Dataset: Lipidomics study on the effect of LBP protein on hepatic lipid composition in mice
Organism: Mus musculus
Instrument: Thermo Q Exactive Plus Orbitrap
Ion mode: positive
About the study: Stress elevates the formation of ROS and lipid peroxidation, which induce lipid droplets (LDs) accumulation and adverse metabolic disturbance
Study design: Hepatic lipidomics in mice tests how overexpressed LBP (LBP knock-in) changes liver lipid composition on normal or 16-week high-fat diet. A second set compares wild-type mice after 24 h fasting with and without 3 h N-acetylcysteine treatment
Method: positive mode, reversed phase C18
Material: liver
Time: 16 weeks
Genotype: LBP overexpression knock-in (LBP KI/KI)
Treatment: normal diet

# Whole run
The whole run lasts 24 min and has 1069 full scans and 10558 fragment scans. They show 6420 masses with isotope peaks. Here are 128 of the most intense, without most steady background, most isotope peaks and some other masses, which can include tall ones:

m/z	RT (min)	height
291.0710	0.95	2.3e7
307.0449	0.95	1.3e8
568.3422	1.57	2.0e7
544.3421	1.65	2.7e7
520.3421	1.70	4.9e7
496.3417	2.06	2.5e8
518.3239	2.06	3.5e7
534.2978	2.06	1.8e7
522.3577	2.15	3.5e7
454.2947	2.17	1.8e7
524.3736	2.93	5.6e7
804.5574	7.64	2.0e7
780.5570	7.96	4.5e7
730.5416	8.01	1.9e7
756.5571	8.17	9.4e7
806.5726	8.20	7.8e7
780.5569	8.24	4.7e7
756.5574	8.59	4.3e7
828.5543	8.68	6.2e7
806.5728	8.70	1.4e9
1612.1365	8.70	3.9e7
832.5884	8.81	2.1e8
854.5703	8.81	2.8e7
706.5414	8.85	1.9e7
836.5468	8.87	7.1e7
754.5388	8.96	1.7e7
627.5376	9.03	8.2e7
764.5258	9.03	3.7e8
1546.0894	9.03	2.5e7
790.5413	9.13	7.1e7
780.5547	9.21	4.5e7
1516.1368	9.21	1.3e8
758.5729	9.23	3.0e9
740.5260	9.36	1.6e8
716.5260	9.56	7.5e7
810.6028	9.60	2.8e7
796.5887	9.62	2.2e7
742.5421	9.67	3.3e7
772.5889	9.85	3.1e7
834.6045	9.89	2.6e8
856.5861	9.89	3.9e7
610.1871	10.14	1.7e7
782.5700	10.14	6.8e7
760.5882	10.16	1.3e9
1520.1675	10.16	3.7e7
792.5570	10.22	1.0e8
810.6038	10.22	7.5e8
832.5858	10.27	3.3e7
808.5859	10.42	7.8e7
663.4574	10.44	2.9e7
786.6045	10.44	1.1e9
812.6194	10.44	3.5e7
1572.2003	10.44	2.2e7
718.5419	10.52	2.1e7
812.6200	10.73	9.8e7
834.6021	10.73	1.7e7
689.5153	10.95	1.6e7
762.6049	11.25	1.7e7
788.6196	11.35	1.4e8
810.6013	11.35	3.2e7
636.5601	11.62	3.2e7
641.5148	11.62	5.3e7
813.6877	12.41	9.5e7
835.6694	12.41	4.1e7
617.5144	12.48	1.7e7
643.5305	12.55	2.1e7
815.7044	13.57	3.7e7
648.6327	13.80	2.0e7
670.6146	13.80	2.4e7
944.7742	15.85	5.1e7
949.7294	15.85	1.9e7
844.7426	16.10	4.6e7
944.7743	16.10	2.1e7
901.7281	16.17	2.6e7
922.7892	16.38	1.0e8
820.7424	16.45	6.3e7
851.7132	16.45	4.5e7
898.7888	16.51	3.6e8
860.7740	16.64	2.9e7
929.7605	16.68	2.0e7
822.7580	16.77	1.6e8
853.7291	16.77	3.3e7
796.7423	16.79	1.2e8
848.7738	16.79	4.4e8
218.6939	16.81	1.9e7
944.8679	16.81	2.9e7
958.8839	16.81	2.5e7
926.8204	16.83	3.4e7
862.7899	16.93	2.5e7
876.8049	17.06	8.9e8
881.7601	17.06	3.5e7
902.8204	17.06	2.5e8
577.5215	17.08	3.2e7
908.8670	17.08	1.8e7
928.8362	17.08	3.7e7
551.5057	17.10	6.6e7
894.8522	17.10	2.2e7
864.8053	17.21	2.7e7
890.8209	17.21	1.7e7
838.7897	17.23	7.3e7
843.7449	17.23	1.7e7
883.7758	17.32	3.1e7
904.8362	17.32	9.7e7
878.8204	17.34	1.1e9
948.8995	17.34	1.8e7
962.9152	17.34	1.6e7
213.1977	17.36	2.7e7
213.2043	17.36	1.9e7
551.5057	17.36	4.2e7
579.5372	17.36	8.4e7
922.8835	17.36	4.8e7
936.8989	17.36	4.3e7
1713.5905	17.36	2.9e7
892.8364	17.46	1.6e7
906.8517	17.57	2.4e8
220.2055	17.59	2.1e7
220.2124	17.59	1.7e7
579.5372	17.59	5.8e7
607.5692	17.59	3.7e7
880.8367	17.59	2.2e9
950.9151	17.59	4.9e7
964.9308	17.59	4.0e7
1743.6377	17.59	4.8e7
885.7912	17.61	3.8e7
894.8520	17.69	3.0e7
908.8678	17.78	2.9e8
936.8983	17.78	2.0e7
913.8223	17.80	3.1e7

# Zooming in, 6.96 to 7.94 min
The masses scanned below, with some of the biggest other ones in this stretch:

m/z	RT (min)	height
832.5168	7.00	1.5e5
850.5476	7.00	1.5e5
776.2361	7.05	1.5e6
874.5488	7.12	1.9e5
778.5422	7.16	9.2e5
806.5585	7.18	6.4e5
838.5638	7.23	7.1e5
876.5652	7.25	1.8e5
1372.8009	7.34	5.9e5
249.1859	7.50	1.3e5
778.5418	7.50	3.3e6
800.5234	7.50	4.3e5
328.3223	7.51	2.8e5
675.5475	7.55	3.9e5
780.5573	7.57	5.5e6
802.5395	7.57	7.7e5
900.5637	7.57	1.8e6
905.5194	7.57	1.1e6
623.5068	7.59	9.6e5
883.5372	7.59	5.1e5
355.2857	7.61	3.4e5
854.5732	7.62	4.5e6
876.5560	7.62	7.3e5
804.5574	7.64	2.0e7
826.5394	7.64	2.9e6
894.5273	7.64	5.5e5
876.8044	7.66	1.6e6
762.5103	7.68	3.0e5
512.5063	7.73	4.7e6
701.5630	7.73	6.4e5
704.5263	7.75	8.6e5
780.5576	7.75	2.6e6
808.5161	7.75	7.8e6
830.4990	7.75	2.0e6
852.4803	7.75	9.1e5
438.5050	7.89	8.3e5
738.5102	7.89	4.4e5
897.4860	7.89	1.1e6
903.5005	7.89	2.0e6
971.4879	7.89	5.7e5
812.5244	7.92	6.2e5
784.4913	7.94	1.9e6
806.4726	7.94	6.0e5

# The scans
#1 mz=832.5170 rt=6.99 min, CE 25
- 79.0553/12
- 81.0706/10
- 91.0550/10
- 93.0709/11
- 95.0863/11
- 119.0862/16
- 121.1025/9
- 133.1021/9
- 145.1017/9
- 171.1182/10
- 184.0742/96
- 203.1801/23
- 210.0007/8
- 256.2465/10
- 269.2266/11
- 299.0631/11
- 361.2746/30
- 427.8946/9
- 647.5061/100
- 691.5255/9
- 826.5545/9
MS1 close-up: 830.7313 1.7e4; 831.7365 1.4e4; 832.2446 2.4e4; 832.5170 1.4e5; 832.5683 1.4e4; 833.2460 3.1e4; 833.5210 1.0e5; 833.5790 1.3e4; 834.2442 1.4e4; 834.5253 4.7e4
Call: Lipid: PS 40:8 (C46H74NO10P, [M+H]+).
Peak assignments: 691.5255 C45H72O3P+; 171.1182 C13H15+; 145.1017 C11H13+; 133.1021 C10H13+; 121.1025 C9H13+; 119.0862 C9H11+; 95.0863 C7H11+; 93.0709 C7H9+; 91.0550 C7H7+; 81.0706 C6H9+; 79.0553 C6H7+

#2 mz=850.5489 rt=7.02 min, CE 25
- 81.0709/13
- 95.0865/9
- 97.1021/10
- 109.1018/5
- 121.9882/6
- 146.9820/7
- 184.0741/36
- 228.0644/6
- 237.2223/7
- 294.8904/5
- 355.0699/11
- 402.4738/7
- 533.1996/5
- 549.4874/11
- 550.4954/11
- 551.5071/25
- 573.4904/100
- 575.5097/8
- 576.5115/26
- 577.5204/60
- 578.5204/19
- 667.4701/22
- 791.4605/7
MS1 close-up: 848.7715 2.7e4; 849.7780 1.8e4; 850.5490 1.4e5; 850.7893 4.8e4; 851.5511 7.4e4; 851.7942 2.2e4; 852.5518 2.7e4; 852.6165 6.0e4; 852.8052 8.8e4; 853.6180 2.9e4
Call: Best ion formula, uncertain: C43H81NO13P+. This ion alone may not settle the call.

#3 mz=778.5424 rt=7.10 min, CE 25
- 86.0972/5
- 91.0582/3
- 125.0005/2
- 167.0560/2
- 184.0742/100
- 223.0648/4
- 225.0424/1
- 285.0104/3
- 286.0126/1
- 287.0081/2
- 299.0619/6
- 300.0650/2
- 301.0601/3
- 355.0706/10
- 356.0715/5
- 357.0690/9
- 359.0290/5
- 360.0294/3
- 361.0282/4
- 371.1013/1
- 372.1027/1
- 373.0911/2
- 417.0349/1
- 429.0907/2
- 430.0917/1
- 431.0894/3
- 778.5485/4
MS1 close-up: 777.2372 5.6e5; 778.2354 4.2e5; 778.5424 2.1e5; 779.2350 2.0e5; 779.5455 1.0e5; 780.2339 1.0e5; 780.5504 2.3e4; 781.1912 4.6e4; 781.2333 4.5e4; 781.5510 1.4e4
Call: Ion C44H77NO8P+, likely [M+H]+ of C44H76NO8P; structure open. Confidence 0.93. Likely class: Glycerophospholipids.
Peak assignments: 778.5485 precursor; 184.0742 C5H15NO4P+; 86.0972 C5H12N+

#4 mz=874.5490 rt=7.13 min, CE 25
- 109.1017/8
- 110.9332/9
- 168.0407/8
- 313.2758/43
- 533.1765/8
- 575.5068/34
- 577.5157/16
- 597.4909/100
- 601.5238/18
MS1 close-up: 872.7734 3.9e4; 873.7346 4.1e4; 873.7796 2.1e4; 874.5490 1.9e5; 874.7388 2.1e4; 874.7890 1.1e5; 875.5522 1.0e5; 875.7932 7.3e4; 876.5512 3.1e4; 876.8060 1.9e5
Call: Fragments are those of a phosphatidylinositol. Mass fits PI 36:5, C45H77O13P, as [M+NH4]+.
Peak assignments: 601.5238 C39H69O4+; 575.5068 C37H67O4+; 313.2758 C19H37O3+; 109.1017 C8H13+

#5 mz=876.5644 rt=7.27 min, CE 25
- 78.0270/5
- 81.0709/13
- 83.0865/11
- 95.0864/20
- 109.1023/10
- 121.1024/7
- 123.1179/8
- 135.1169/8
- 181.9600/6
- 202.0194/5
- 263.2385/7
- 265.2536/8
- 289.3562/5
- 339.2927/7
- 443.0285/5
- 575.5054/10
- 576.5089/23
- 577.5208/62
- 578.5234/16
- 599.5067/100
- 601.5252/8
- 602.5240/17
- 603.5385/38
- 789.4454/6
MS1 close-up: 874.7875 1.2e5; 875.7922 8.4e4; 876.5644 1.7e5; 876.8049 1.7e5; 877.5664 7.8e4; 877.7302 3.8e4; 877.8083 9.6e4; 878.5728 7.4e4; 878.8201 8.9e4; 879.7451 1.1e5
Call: PI 36:4, C45H79O13P, [M+NH4]+; phosphatidylinositol by its class-specific fragments.
Peak assignments: 603.5385 C39H71O4+; 601.5252 C39H69O4+; 599.5067 C39H67O4+; 339.2927 C21H39O3+; 263.2385 C18H31O+; 123.1179 C9H15+; 121.1024 C9H13+; 109.1023 C8H13+; 95.0864 C7H11+; 83.0865 C6H11+; 81.0709 C6H9+

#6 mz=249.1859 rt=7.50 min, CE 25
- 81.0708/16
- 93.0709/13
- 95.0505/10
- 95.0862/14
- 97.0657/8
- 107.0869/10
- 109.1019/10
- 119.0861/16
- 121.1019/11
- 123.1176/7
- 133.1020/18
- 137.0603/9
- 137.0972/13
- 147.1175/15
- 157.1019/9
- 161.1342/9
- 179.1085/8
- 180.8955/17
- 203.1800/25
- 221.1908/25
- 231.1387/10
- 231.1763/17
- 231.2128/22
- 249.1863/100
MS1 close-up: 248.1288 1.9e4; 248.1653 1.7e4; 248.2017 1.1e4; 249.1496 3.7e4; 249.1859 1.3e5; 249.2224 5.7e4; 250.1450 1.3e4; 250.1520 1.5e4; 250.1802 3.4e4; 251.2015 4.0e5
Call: Composition C16H25O2+; not identified further. Confidence 1.00.
Peak assignments: 249.1863 precursor; 231.1763 C16H23O+ loss of H2O; 179.1085 C11H15O2+ loss of C5H10; 161.1342 C12H17+ loss of C4H8O2; 147.1175 C11H15+; 137.0972 C9H13O+; 137.0603 C8H9O2+; 133.1020 C10H13+; 123.1176 C9H15+; 121.1019 C9H13+; 119.0861 C9H11+; 109.1019 C8H13+; 107.0869 C8H11+; 97.0657 C6H9O+; 95.0862 C7H11+; 95.0505 C6H7O+; 93.0709 C7H9+; 81.0708 C6H9+

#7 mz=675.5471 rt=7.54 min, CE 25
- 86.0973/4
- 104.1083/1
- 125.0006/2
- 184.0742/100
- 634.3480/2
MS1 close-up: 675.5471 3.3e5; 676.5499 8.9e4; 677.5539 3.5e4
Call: [M+H]+ of SM 32:1;O2, C37H75N2O6P (rule-based lipid annotation).
Peak assignments: 184.0742 C5H15NO4P+

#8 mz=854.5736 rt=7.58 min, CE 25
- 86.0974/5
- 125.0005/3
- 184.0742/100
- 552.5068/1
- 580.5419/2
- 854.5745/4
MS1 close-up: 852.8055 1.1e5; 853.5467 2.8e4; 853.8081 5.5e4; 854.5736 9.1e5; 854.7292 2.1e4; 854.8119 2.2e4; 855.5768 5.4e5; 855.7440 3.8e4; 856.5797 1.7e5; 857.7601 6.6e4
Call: phosphatidylcholine; PC 42:10; C50H80NO8P; [M+H]+.
Peak assignments: 854.5745 precursor; 184.0742 C5H15NO4P+; 86.0974 C5H12N+

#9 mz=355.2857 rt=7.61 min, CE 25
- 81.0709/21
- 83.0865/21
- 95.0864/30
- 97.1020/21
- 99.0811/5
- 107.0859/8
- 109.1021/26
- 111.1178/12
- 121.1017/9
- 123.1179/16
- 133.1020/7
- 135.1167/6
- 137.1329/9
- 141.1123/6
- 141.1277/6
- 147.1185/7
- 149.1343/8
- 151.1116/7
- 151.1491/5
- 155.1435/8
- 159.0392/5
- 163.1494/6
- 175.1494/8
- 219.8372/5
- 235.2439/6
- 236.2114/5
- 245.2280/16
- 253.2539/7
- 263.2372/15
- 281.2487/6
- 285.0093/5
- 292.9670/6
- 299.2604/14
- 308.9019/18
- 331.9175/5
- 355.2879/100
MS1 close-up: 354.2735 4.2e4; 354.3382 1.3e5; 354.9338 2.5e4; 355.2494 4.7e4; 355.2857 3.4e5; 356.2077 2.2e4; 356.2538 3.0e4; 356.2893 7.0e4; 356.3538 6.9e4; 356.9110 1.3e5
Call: Composition C21H39O4+; not identified further. Confidence 1.00.
Peak assignments: 355.2879 precursor; 299.2604 C18H35O3+ loss of C3H4O; 253.2539 C17H33O+; 245.2280 C18H29+; 235.2439 C17H31+; 175.1494 C13H19+; 163.1494 C12H19+; 155.1435 C10H19O+; 151.1491 C11H19+; 149.1343 C11H17+; 147.1185 C11H15+; 141.1277 C9H17O+; 137.1329 C10H17+; 133.1020 C10H13+; 123.1179 C9H15+; 121.1017 C9H13+; 111.1178 C8H15+; 109.1021 C8H13+; 107.0859 C8H11+; 99.0811 C6H11O+; 97.1020 C7H13+; 95.0864 C7H11+; 83.0865 C6H11+; 81.0709 C6H9+

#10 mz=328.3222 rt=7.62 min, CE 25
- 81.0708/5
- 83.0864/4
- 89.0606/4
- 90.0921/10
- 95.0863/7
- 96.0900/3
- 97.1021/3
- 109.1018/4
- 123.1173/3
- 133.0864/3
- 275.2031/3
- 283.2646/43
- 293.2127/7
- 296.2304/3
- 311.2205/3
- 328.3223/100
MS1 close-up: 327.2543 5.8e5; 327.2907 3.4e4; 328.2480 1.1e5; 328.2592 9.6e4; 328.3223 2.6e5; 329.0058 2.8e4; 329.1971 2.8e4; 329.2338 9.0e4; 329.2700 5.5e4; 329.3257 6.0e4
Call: Composition C20H42NO2+; not identified further. Confidence 0.99.
Peak assignments: 328.3223 precursor; 283.2646 C18H35O2+ loss of C2H7N; 123.1173 C9H15+; 109.1018 C8H13+; 97.1021 C7H13+; 95.0863 C7H11+; 90.0921 C4H12NO+; 83.0864 C6H11+; 81.0708 C6H9+
Chance of each structure for C20H41NO2 [M+H]+: 2-(dimethylamino)ethyl hexadecanoate, CCCCCCCCCCCCCCCC(=O)OCCN(C)C 25%; 1-(dimethylamino)ethyl hexadecanoate, CCCCCCCCCCCCCCCC(=O)OC(C)N(C)C 7%; N-ethyl-N-(2-hydroxyethyl)hexadecanamide, CCCCCCCCCCCCCCCC(=O)N(CC)CCO 6%; something else 62%

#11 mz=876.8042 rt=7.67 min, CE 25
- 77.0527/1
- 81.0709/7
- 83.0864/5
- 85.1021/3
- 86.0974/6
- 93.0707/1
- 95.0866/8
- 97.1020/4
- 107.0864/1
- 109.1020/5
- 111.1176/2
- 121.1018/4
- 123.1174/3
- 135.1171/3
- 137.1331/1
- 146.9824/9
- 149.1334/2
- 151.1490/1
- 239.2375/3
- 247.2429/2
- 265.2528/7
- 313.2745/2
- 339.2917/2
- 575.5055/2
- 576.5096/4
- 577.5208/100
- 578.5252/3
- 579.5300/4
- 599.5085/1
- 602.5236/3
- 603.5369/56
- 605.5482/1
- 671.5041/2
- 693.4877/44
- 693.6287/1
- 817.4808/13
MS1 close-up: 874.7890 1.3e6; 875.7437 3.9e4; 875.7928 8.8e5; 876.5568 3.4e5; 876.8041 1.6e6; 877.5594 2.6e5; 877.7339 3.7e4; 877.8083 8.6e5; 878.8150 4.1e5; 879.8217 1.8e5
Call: triacylglycerol; TG 52:2; C55H102O6; [M+NH4]+.
Peak assignments: 109.1020 C8H13+; 97.1020 C7H13+; 95.0866 C7H11+; 83.0864 C6H11+; 81.0709 C6H9+

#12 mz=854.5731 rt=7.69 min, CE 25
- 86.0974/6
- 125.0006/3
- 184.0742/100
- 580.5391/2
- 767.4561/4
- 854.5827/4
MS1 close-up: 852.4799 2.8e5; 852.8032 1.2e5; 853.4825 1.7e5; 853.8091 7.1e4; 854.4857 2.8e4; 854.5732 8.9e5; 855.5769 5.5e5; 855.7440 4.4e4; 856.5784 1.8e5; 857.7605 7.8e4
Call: Level 3: PC 42:10 | C50H80NO8P | [M+H]+.
Peak assignments: 854.5827 precursor; 184.0742 C5H15NO4P+; 86.0974 C5H12N+

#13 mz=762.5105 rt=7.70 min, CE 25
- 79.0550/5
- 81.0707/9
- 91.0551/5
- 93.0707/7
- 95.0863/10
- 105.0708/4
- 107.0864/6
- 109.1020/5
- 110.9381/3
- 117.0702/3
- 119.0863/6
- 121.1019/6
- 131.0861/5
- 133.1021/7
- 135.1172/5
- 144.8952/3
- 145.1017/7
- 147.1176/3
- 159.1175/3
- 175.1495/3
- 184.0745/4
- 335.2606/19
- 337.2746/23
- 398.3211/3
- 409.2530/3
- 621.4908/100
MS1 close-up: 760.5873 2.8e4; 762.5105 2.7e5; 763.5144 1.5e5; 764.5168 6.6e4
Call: Lipid: PE 38:7 (C43H72NO8P, [M+H]+).
Peak assignments: 335.2606 C21H35O3+; 145.1017 C11H13+; 135.1172 C10H15+; 133.1021 C10H13+; 131.0861 C10H11+; 121.1019 C9H13+; 119.0863 C9H11+; 109.1020 C8H13+; 107.0864 C8H11+; 95.0863 C7H11+; 93.0707 C7H9+; 91.0551 C7H7+; 81.0707 C6H9+; 79.0550 C6H7+

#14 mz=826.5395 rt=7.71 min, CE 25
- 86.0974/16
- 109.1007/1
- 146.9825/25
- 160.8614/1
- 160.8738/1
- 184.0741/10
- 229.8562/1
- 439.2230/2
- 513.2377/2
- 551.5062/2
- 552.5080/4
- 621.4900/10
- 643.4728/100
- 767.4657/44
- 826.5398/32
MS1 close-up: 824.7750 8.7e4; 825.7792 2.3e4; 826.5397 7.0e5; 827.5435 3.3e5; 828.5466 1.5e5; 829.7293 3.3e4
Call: Ion C46H78NNaO8P+, likely [M+Na]+ of C46H78NO8P; structure open. Confidence 0.96.
Peak assignments: 826.5398 precursor; 146.9825 C2H5NaO4P+; 86.0974 C5H12N+

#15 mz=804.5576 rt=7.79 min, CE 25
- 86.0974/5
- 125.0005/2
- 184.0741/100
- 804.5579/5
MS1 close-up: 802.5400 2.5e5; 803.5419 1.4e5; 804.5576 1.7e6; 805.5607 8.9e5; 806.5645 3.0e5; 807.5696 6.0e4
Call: Appears at about the same time as scan 14, and together they fit one molecule, C46H78NO8P, as [M+Na]+ there and [M+H]+ here. So this ion is probably C46H79NO8P+.
Peak assignments: 804.5579 precursor; 184.0741 C5H15NO4P+; 86.0974 C5H12N+

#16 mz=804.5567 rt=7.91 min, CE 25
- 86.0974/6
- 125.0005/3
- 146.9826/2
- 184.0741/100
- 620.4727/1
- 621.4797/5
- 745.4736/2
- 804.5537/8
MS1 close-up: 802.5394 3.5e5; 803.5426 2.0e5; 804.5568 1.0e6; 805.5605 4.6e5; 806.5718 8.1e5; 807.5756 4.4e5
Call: Elutes with scan 14, and together they fit one molecule, C46H78NO8P, as [M+Na]+ there and [M+H]+ here. Fragments are those of a phosphatidylcholine. Mass fits PC 38:7, C46H78NO8P, as [M+H]+.
Peak assignments: 804.5537 precursor; 184.0741 C5H15NO4P+; 86.0974 C5H12N+

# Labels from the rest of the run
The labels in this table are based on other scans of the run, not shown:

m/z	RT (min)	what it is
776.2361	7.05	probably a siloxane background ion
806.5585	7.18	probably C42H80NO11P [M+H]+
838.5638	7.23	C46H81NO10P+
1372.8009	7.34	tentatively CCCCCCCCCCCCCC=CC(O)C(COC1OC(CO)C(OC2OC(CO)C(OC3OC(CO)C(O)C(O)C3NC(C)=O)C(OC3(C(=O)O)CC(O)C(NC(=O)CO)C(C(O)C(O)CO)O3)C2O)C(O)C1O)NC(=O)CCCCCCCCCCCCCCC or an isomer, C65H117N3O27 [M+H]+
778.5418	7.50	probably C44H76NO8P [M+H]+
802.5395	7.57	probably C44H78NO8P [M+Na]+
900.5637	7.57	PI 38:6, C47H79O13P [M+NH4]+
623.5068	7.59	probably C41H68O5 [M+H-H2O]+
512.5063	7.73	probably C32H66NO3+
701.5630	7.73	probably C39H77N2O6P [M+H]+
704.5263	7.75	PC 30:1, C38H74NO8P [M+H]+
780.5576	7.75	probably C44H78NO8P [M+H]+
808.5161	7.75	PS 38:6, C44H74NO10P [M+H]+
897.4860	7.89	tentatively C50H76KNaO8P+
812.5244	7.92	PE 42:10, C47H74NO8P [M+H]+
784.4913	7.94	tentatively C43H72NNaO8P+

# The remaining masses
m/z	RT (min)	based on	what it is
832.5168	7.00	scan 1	PS 40:8, C46H74NO10P [M+H]+
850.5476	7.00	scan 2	tentatively C43H81NO13P+
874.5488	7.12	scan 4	PI 36:5, C45H77O13P [M+NH4]+
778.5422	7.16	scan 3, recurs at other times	probably C44H76NO8P [M+H]+ (perhaps background, or a peak's tail)
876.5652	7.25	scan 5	PI 36:4, C45H79O13P [M+NH4]+
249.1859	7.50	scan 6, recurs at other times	C16H25O2+ (perhaps background, or a peak's tail)
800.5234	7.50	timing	probably [M+Na]+ of the molecule that gives 778.5418 (C44H76NO8P)
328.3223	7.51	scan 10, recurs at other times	C20H42NO2+ (perhaps background, or a peak's tail)
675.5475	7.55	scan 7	SM 32:1;O2, C37H75N2O6P [M+H]+
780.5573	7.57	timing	probably [M+H]+ of the molecule that gives 802.5395 (C44H78NO8P)
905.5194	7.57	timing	probably [M+Na]+ of the molecule that gives 900.5637 (PI 38:6)
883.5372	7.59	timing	probably [M+H]+ of the molecule that gives 900.5637 (PI 38:6)
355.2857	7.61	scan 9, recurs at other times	C21H39O4+ (perhaps background, or a peak's tail)
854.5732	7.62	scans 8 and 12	PC 42:10, C50H80NO8P [M+H]+
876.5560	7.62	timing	probably [M+Na]+ of the molecule that gives 854.5732 (PC 42:10)
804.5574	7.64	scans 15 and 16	PC 38:7, C46H78NO8P [M+H]+
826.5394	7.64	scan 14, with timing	probably [M+Na]+ of the molecule that gives 804.5574 (PC 38:7)
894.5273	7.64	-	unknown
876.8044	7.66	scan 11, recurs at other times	TG 52:2, C55H102O6 [M+NH4]+ (perhaps background, or a peak's tail)
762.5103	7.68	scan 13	PE 38:7, C43H72NO8P [M+H]+
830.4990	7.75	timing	probably [M+Na]+ of the molecule that gives 808.5161 (PS 38:6)
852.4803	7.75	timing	probably [M+2Na-H]+ of the molecule that gives 808.5161 (PS 38:6)
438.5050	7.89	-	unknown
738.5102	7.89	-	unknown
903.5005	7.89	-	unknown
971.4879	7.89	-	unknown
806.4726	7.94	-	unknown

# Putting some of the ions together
- At 7.50 min, 2 masses probably come from one molecule, C44H76NO8P: 778.5418 [M+H]+ and 800.5234 [M+Na]+.
- At 7.57 min, 3 masses probably come from one molecule, PI 38:6 (C47H79O13P): 900.5637 [M+NH4]+, 883.5372 [M+H]+ and 905.5194 [M+Na]+.
- At 7.57 min, 2 masses probably come from one molecule, C44H78NO8P: 802.5395 [M+Na]+ and 780.5573 [M+H]+.
- At 7.62 min, 2 masses probably come from one molecule, PC 42:10 (C50H80NO8P): 854.5732 [M+H]+ and 876.5560 [M+Na]+.
- At 7.64 min, 2 masses probably come from one molecule, PC 38:7 (C46H78NO8P): 804.5574 [M+H]+ and 826.5394 [M+Na]+.
- At 7.75 min, 3 masses probably come from one molecule, PS 38:6 (C44H74NO10P): 808.5161 [M+H]+, 830.4990 [M+Na]+ and 852.4803 [M+2Na-H]+.